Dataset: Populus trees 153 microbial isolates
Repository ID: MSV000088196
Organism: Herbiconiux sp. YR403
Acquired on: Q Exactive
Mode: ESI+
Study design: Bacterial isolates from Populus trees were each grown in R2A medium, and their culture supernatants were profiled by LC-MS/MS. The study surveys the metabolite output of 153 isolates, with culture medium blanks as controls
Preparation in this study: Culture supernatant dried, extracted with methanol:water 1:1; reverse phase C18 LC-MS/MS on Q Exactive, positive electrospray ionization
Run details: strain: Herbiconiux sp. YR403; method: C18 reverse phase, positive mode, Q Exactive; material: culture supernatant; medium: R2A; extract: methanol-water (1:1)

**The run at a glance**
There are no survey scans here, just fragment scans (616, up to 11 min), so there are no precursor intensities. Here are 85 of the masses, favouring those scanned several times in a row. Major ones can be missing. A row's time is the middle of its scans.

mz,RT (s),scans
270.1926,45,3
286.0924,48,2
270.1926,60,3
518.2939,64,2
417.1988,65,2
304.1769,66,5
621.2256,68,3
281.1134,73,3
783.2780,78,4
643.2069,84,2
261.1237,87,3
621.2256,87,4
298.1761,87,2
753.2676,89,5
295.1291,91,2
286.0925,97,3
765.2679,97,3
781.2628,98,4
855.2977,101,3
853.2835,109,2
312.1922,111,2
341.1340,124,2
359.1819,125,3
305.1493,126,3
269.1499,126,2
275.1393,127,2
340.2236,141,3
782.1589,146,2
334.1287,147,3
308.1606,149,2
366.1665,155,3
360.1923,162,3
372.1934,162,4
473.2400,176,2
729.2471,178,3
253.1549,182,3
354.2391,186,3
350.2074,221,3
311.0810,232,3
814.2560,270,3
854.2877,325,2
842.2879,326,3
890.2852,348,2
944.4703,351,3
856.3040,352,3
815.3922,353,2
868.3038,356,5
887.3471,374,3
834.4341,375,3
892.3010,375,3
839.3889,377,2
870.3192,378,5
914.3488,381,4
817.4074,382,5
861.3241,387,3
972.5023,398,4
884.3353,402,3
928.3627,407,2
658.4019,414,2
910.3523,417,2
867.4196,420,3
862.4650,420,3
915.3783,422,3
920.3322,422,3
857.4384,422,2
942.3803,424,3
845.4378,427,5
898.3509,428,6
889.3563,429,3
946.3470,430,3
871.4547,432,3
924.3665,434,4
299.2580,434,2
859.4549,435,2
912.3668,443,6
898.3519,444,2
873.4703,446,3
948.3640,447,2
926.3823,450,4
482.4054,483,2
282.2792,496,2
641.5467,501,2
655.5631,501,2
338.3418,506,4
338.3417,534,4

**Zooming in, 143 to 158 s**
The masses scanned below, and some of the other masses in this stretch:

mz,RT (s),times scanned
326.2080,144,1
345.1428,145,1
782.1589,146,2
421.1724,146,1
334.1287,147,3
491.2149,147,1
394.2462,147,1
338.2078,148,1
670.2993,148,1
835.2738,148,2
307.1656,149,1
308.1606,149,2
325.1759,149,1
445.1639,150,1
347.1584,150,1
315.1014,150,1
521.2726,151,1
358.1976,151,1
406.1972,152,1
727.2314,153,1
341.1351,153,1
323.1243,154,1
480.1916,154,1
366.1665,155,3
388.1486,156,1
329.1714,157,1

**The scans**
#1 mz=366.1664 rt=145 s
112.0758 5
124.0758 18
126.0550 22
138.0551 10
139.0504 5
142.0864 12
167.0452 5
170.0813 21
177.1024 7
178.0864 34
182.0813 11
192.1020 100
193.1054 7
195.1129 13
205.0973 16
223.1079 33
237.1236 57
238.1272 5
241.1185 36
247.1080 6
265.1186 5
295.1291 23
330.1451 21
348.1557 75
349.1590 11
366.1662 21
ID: Best ion formula, uncertain: C17H24N3O6+. Class: Carboxylic acids and derivatives.
Fragment ions: 366.1662: precursor | 348.1557: C17H22N3O5+ (H2O lost) | 330.1451: C17H20N3O4+ (2 H2O lost) | 295.1291: C14H19N2O5+ (C3H5NO lost) | 265.1186: C13H17N2O4+ | 247.1080: C13H15N2O3+ | 241.1185: C11H17N2O4+ | 237.1236: C12H17N2O3+ | 223.1079: C11H15N2O3+ | 205.0973: C11H13N2O2+ | 195.1129: C10H15N2O2+ | 192.1020: C11H14NO2+ | 182.0813: C9H12NO3+ | 178.0864: C10H12NO2+ | 177.1024: C10H13N2O+ | 170.0813: C8H12NO3+ | 167.0452: C7H7N2O3+ | 142.0864: C7H12NO2+ | 139.0504: C6H7N2O2+ | 138.0551: C7H8NO2+ | 126.0550: C6H8NO2+ | 124.0758: C7H10NO+ | 112.0758: C6H10NO+

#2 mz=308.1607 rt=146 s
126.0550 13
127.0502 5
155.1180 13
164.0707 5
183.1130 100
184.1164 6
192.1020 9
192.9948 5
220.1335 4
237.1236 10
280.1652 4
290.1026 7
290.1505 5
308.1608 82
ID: Best ion formula, uncertain: C15H22N3O4+.
Fragment ions: 308.1608: precursor | 290.1505: C15H20N3O3+ (H2O lost) | 280.1652: C14H22N3O3+ (CO lost) | 237.1236: C12H17N2O3+ (C3H5NO lost) | 220.1335: C13H18NO2+ (C2H4N2O2 lost) | 192.1020: C11H14NO2+ | 183.1130: C9H15N2O2+ | 164.0707: C9H10NO2+ | 155.1180: C8H15N2O+ | 127.0502: C5H7N2O2+ | 126.0550: C6H8NO2+

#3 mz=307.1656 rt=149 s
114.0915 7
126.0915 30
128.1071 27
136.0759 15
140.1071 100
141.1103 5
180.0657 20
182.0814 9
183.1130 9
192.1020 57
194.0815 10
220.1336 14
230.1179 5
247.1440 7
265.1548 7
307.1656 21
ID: Best ion formula, uncertain: C16H23N2O4+.
Fragment ions: 307.1656: precursor | 265.1548: C14H21N2O3+ (C2H2O lost) | 247.1440: C14H19N2O2+ (C2H4O2 lost) | 230.1179: C14H16NO2+ (C2H7NO2 lost) | 220.1336: C13H18NO2+ (C3H5NO2 lost) | 194.0815: C10H12NO3+ | 192.1020: C11H14NO2+ | 183.1130: C9H15N2O2+ | 182.0814: C9H12NO3+ | 180.0657: C9H10NO3+ | 140.1071: C8H14NO+ | 136.0759: C8H10NO+ | 128.1071: C7H14NO+ | 126.0915: C7H12NO+ | 114.0915: C6H12NO+

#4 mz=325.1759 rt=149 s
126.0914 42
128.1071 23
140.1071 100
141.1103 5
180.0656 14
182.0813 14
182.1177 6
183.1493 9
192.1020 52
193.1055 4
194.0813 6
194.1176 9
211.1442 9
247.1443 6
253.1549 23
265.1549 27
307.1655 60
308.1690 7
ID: Best ion formula, uncertain: C16H25N2O5+.
Fragment ions: 307.1655: C16H23N2O4+ (H2O lost) | 265.1549: C14H21N2O3+ (C2H4O2 lost) | 253.1549: C13H21N2O3+ (C3H4O2 lost) | 247.1443: C14H19N2O2+ (C2H6O3 lost) | 211.1442: C11H19N2O2+ | 194.1176: C11H16NO2+ | 194.0813: C10H12NO3+ | 192.1020: C11H14NO2+ | 183.1493: C10H19N2O+ | 182.1177: C10H16NO2+ | 182.0813: C9H12NO3+ | 180.0656: C9H10NO3+ | 140.1071: C8H14NO+ | 128.1071: C7H14NO+ | 126.0914: C7H12NO+

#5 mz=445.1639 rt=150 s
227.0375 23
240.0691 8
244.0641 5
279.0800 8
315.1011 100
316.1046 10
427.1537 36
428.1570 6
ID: Precursor loses H2O to 427.1537. Tentative formulas, best first: C19H29N2O8S+ 0.78. If right, neutral C19H28N2O8S, [M+H]+. Assuming C19H29N2O8S+: fragments: 427.1537 C19H27N2O7S+, 315.1011 C13H19N2O5S+, 279.0800 C13H15N2O3S+, 244.0641 C10H14NO4S+, 240.0691 C11H14NO3S+, 227.0375 C10H11O4S+.

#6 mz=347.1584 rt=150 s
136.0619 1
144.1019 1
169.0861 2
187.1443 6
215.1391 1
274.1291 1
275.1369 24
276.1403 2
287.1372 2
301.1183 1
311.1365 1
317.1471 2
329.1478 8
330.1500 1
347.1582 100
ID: Best ion formula, uncertain: C16H24N2NaO5+.
Fragment ions: 347.1582: precursor | 329.1478: C16H22N2NaO4+ (H2O lost) | 317.1471: C15H22N2NaO4+ (CH2O lost) | 287.1372: C14H20N2NaO3+ (C2H4O2 lost) | 275.1369: C13H20N2NaO3+ (C3H4O2 lost) | 215.1391: C10H19N2O3+ | 187.1443: C9H19N2O2+ | 169.0861: C9H13O3+ | 144.1019: C7H14NO2+

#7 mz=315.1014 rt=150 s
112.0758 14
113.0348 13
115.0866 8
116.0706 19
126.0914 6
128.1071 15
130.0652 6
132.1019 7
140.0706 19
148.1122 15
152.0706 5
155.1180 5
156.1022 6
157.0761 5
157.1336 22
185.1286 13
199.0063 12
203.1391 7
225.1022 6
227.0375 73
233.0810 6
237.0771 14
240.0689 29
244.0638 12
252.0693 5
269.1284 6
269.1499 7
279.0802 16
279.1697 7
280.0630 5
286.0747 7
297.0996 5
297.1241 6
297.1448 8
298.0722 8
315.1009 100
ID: Precursor loses 2 H2O to 279.0802, C2H5NO2 to 240.0689. Tentative formulas, best first: C13H19N2O5S+ 0.76. If right, neutral C13H18N2O5S, [M+H]+. Assuming C13H19N2O5S+: assigned product ions: 286.0747 C12H16NO5S+, 280.0630 C13H14NO4S+, 279.0802 C13H15N2O3S+, 252.0693 C12H14NO3S+, 244.0638 C10H14NO4S+, 240.0689 C11H14NO3S+, 233.0810 C13H13O4+, 227.0375 C10H11O4S+, 199.0063 C8H7O4S+, 185.1286 C9H17N2O2+, 157.0761 C10H9N2+, 156.1022 C8H14NO2+, 155.1180 C8H15N2O+, 152.0706 C8H10NO2+, 148.1122 C10H14N+, 140.0706 C7H10NO2+, 132.1019 C6H14NO2+, 130.0652 C9H8N+, 128.1071 C7H14NO+, 126.0914 C7H12NO+, 116.0706 C5H10NO2+, 115.0866 C5H11N2O+, 113.0348 C4H5N2O2+, 112.0758 C6H10NO+.

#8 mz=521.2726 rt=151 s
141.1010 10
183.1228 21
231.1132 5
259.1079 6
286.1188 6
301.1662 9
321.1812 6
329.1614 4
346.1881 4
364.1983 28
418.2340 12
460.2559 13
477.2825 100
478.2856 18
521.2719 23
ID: Best ion formula, uncertain: C24H37N6O7+.
Fragment ions: 521.2719: precursor | 477.2825: C23H37N6O5+ (CO2 lost) | 460.2559: C23H34N5O5+ (CH3NO2 lost) | 418.2340: C22H32N3O5+ | 364.1983: C17H26N5O4+ | 346.1881: C17H24N5O3+ | 329.1614: C17H21N4O3+ | 321.1812: C17H25N2O4+ | 301.1662: C16H21N4O2+ | 286.1188: C15H16N3O3+ | 259.1079: C14H15N2O3+ | 231.1132: C13H15N2O2+

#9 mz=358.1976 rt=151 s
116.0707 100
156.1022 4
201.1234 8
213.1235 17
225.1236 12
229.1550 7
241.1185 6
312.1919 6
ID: Ion C16H28N3O6+, likely [M+H]+ of C16H27N3O6; structure open. Class: Carboxylic acids and derivatives.
Fragment ions: 312.1919: C15H26N3O4+ (CH2O2 lost) | 241.1185: C11H17N2O4+ | 229.1550: C11H21N2O3+ | 225.1236: C11H17N2O3+ | 213.1235: C10H17N2O3+ | 201.1234: C9H17N2O3+ | 156.1022: C8H14NO2+ | 116.0707: C5H10NO2+

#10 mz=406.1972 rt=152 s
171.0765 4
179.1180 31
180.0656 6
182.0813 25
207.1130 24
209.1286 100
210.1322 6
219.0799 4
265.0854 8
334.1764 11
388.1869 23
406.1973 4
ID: Best ion formula, uncertain: C20H28N3O6+.
Fragment ions: 406.1973: precursor | 388.1869: C20H26N3O5+ (H2O lost) | 334.1764: C17H24N3O4+ (C3H4O2 lost) | 265.0854: C17H13O3+ | 219.0799: C16H11O+ | 209.1286: C11H17N2O2+ | 207.1130: C11H15N2O2+ | 182.0813: C9H12NO3+ | 180.0656: C9H10NO3+ | 179.1180: C10H15N2O+ | 171.0765: C7H11N2O3+

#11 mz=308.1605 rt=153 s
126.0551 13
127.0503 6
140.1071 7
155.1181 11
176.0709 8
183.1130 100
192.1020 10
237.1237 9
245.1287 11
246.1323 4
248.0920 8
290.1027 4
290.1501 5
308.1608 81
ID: Best ion formula, uncertain: C15H22N3O4+.
Fragment ions: 308.1608: precursor | 290.1501: C15H20N3O3+ (H2O lost) | 248.0920: C13H14NO4+ (C2H8N2 lost) | 245.1287: C14H17N2O2+ (CH5NO2 lost) | 237.1237: C12H17N2O3+ (C3H5NO lost) | 192.1020: C11H14NO2+ | 183.1130: C9H15N2O2+ | 176.0709: C10H10NO2+ | 155.1181: C8H15N2O+ | 140.1071: C8H14NO+ | 127.0503: C5H7N2O2+ | 126.0551: C6H8NO2+

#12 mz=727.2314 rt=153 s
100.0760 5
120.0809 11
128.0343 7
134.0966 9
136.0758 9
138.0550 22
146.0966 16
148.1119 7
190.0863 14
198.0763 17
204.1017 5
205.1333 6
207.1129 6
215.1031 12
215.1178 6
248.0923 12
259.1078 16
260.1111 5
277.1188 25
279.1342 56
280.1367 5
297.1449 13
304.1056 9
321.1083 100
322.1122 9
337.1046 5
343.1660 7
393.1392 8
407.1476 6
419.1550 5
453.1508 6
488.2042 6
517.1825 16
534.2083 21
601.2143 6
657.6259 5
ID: Small ions: 148.1119 C10H14N+, 146.0966 C10H12N+, 138.0550 C7H8NO2+, 136.0758 C8H10NO+, 134.0966 C9H12N+, 128.0343 C5H6NO3+, 120.0809 C8H10N+, 100.0760 C5H10NO+. Tentative formulas, best first: C30H39N4O17+ 0.16.

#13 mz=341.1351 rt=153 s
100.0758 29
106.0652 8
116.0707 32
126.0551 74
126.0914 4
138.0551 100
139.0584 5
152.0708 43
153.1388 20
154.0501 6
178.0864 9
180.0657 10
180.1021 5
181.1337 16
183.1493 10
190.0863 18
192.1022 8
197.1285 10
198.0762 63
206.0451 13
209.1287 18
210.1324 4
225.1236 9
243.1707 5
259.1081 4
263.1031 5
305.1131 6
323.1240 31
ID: Best ion formula, uncertain: C15H21N2O7+.
Fragment ions: 323.1240: C15H19N2O6+ (H2O lost) | 305.1131: C15H17N2O5+ (2 H2O lost) | 263.1031: C13H15N2O4+ (C2H6O3 lost) | 259.1081: C14H15N2O3+ | 225.1236: C11H17N2O3+ | 209.1287: C11H17N2O2+ | 206.0451: C10H8NO4+ | 198.0762: C9H12NO4+ | 197.1285: C10H17N2O2+ | 192.1022: C11H14NO2+ | 190.0863: C11H12NO2+ | 181.1337: C10H17N2O+ | 180.1021: C10H14NO2+ | 180.0657: C9H10NO3+ | 178.0864: C10H12NO2+ | 154.0501: C7H8NO3+ | 153.1388: C9H17N2+ | 152.0708: C8H10NO2+ | 138.0551: C7H8NO2+ | 126.0914: C7H12NO+ | 126.0551: C6H8NO2+ | 116.0707: C5H10NO2+ | 106.0652: C7H8N+ | 100.0758: C5H10NO+

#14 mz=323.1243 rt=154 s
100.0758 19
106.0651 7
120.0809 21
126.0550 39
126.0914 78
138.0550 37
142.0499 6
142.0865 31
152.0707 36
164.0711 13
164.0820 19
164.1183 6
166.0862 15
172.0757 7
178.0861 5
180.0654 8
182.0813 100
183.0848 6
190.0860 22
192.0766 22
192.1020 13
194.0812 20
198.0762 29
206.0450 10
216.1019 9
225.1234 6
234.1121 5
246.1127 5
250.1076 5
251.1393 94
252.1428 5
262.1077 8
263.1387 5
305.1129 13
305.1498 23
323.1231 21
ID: Best ion formula, uncertain: C15H19N2O6+.
Fragment ions: 323.1231: precursor | 305.1129: C15H17N2O5+ (H2O lost) | 262.1077: C14H16NO4+ (CH3NO2 lost) | 251.1393: C13H19N2O3+ (C2O3 lost) | 250.1076: C13H16NO4+ (C2H3NO2 lost) | 246.1127: C14H16NO3+ (CH3NO3 lost) | 234.1121: C13H16NO3+ (C2H3NO3 lost) | 225.1234: C11H17N2O3+ (C4H2O3 lost) | 216.1019: C13H14NO2+ | 206.0450: C10H8NO4+ | 198.0762: C9H12NO4+ | 194.0812: C10H12NO3+ | 192.1020: C11H14NO2+ | 190.0860: C11H12NO2+ | 182.0813: C9H12NO3+ | 180.0654: C9H10NO3+ | 178.0861: C10H12NO2+ | 172.0757: C11H10NO+ | 166.0862: C9H12NO2+ | 164.0711: C9H10NO2+ | 152.0707: C8H10NO2+ | 142.0865: C7H12NO2+ | 142.0499: C6H8NO3+ | 138.0550: C7H8NO2+ | 126.0914: C7H12NO+ | 126.0550: C6H8NO2+ | 120.0809: C8H10N+ | 106.0651: C7H8N+ | 100.0758: C5H10NO+

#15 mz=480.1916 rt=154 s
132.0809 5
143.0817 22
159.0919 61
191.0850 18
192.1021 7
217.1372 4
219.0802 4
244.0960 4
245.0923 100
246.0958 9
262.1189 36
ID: Ion C21H30N5O6S+, likely [M+H]+ of C21H29N5O6S; structure open.
Ranked candidates for C21H29N5O6S [M+H]+: CSCCC(NC(=O)C(N)CO)C(=O)NC(Cc1c[nH]c2ccccc12)C(=O)NCC(=O)O (in silico) 0.10 | CSCCC(N)C(=O)NC(CO)C(=O)NC(Cc1c[nH]c2ccccc12)C(=O)NCC(=O)O (in silico) 0.03 | other 0.87
Fragment ions: 262.1189: C13H16N3O3+ | 244.0960: C6H18N3O5S+ | 217.1372: C10H21N2OS+ | 192.1021: C11H14NO2+ | 159.0919: C10H11N2+ | 143.0817: C6H11N2O2+ | 132.0809: C9H10N+

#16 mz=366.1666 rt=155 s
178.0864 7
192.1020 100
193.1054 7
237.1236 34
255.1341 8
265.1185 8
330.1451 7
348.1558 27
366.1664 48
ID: Best ion formula, uncertain: C17H24N3O6+. Class: Carboxylic acids and derivatives.
Fragment ions: 366.1664: precursor | 348.1558: C17H22N3O5+ (H2O lost) | 330.1451: C17H20N3O4+ (2 H2O lost) | 265.1185: C13H17N2O4+ | 255.1341: C12H19N2O4+ | 237.1236: C12H17N2O3+ | 192.1020: C11H14NO2+ | 178.0864: C10H12NO2+

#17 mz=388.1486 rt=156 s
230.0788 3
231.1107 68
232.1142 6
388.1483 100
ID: Best ion formula, uncertain: C17H23N3NaO6+. Another ion of the same compound would help confirm this.
Fragment ions: 388.1483: precursor | 231.1107: C11H16N2NaO2+ | 230.0788: C11H13NNaO3+

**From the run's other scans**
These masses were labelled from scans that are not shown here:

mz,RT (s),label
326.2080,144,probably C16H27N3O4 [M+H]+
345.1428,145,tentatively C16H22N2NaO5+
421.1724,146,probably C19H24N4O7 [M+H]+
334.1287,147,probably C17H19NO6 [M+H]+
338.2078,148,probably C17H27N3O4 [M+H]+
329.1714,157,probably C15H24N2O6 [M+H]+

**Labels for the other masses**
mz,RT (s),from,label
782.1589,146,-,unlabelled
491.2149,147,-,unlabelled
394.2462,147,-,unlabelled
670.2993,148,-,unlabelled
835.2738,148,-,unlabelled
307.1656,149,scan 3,tentatively C16H23N2O4+
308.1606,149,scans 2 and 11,tentatively C15H22N3O4+
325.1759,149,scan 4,tentatively C16H25N2O5+
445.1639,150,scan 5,unlabelled
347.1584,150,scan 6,tentatively C16H24N2NaO5+
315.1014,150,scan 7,unlabelled
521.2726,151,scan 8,tentatively C24H37N6O7+
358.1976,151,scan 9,probably C16H27N3O6 [M+H]+
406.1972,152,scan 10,tentatively C20H28N3O6+
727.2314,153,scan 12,unlabelled
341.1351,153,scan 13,tentatively C15H21N2O7+
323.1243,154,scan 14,tentatively C15H19N2O6+
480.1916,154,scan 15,probably C21H29N5O6S [M+H]+
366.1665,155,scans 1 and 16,tentatively C17H24N3O6+
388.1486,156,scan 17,tentatively C17H23N3NaO6+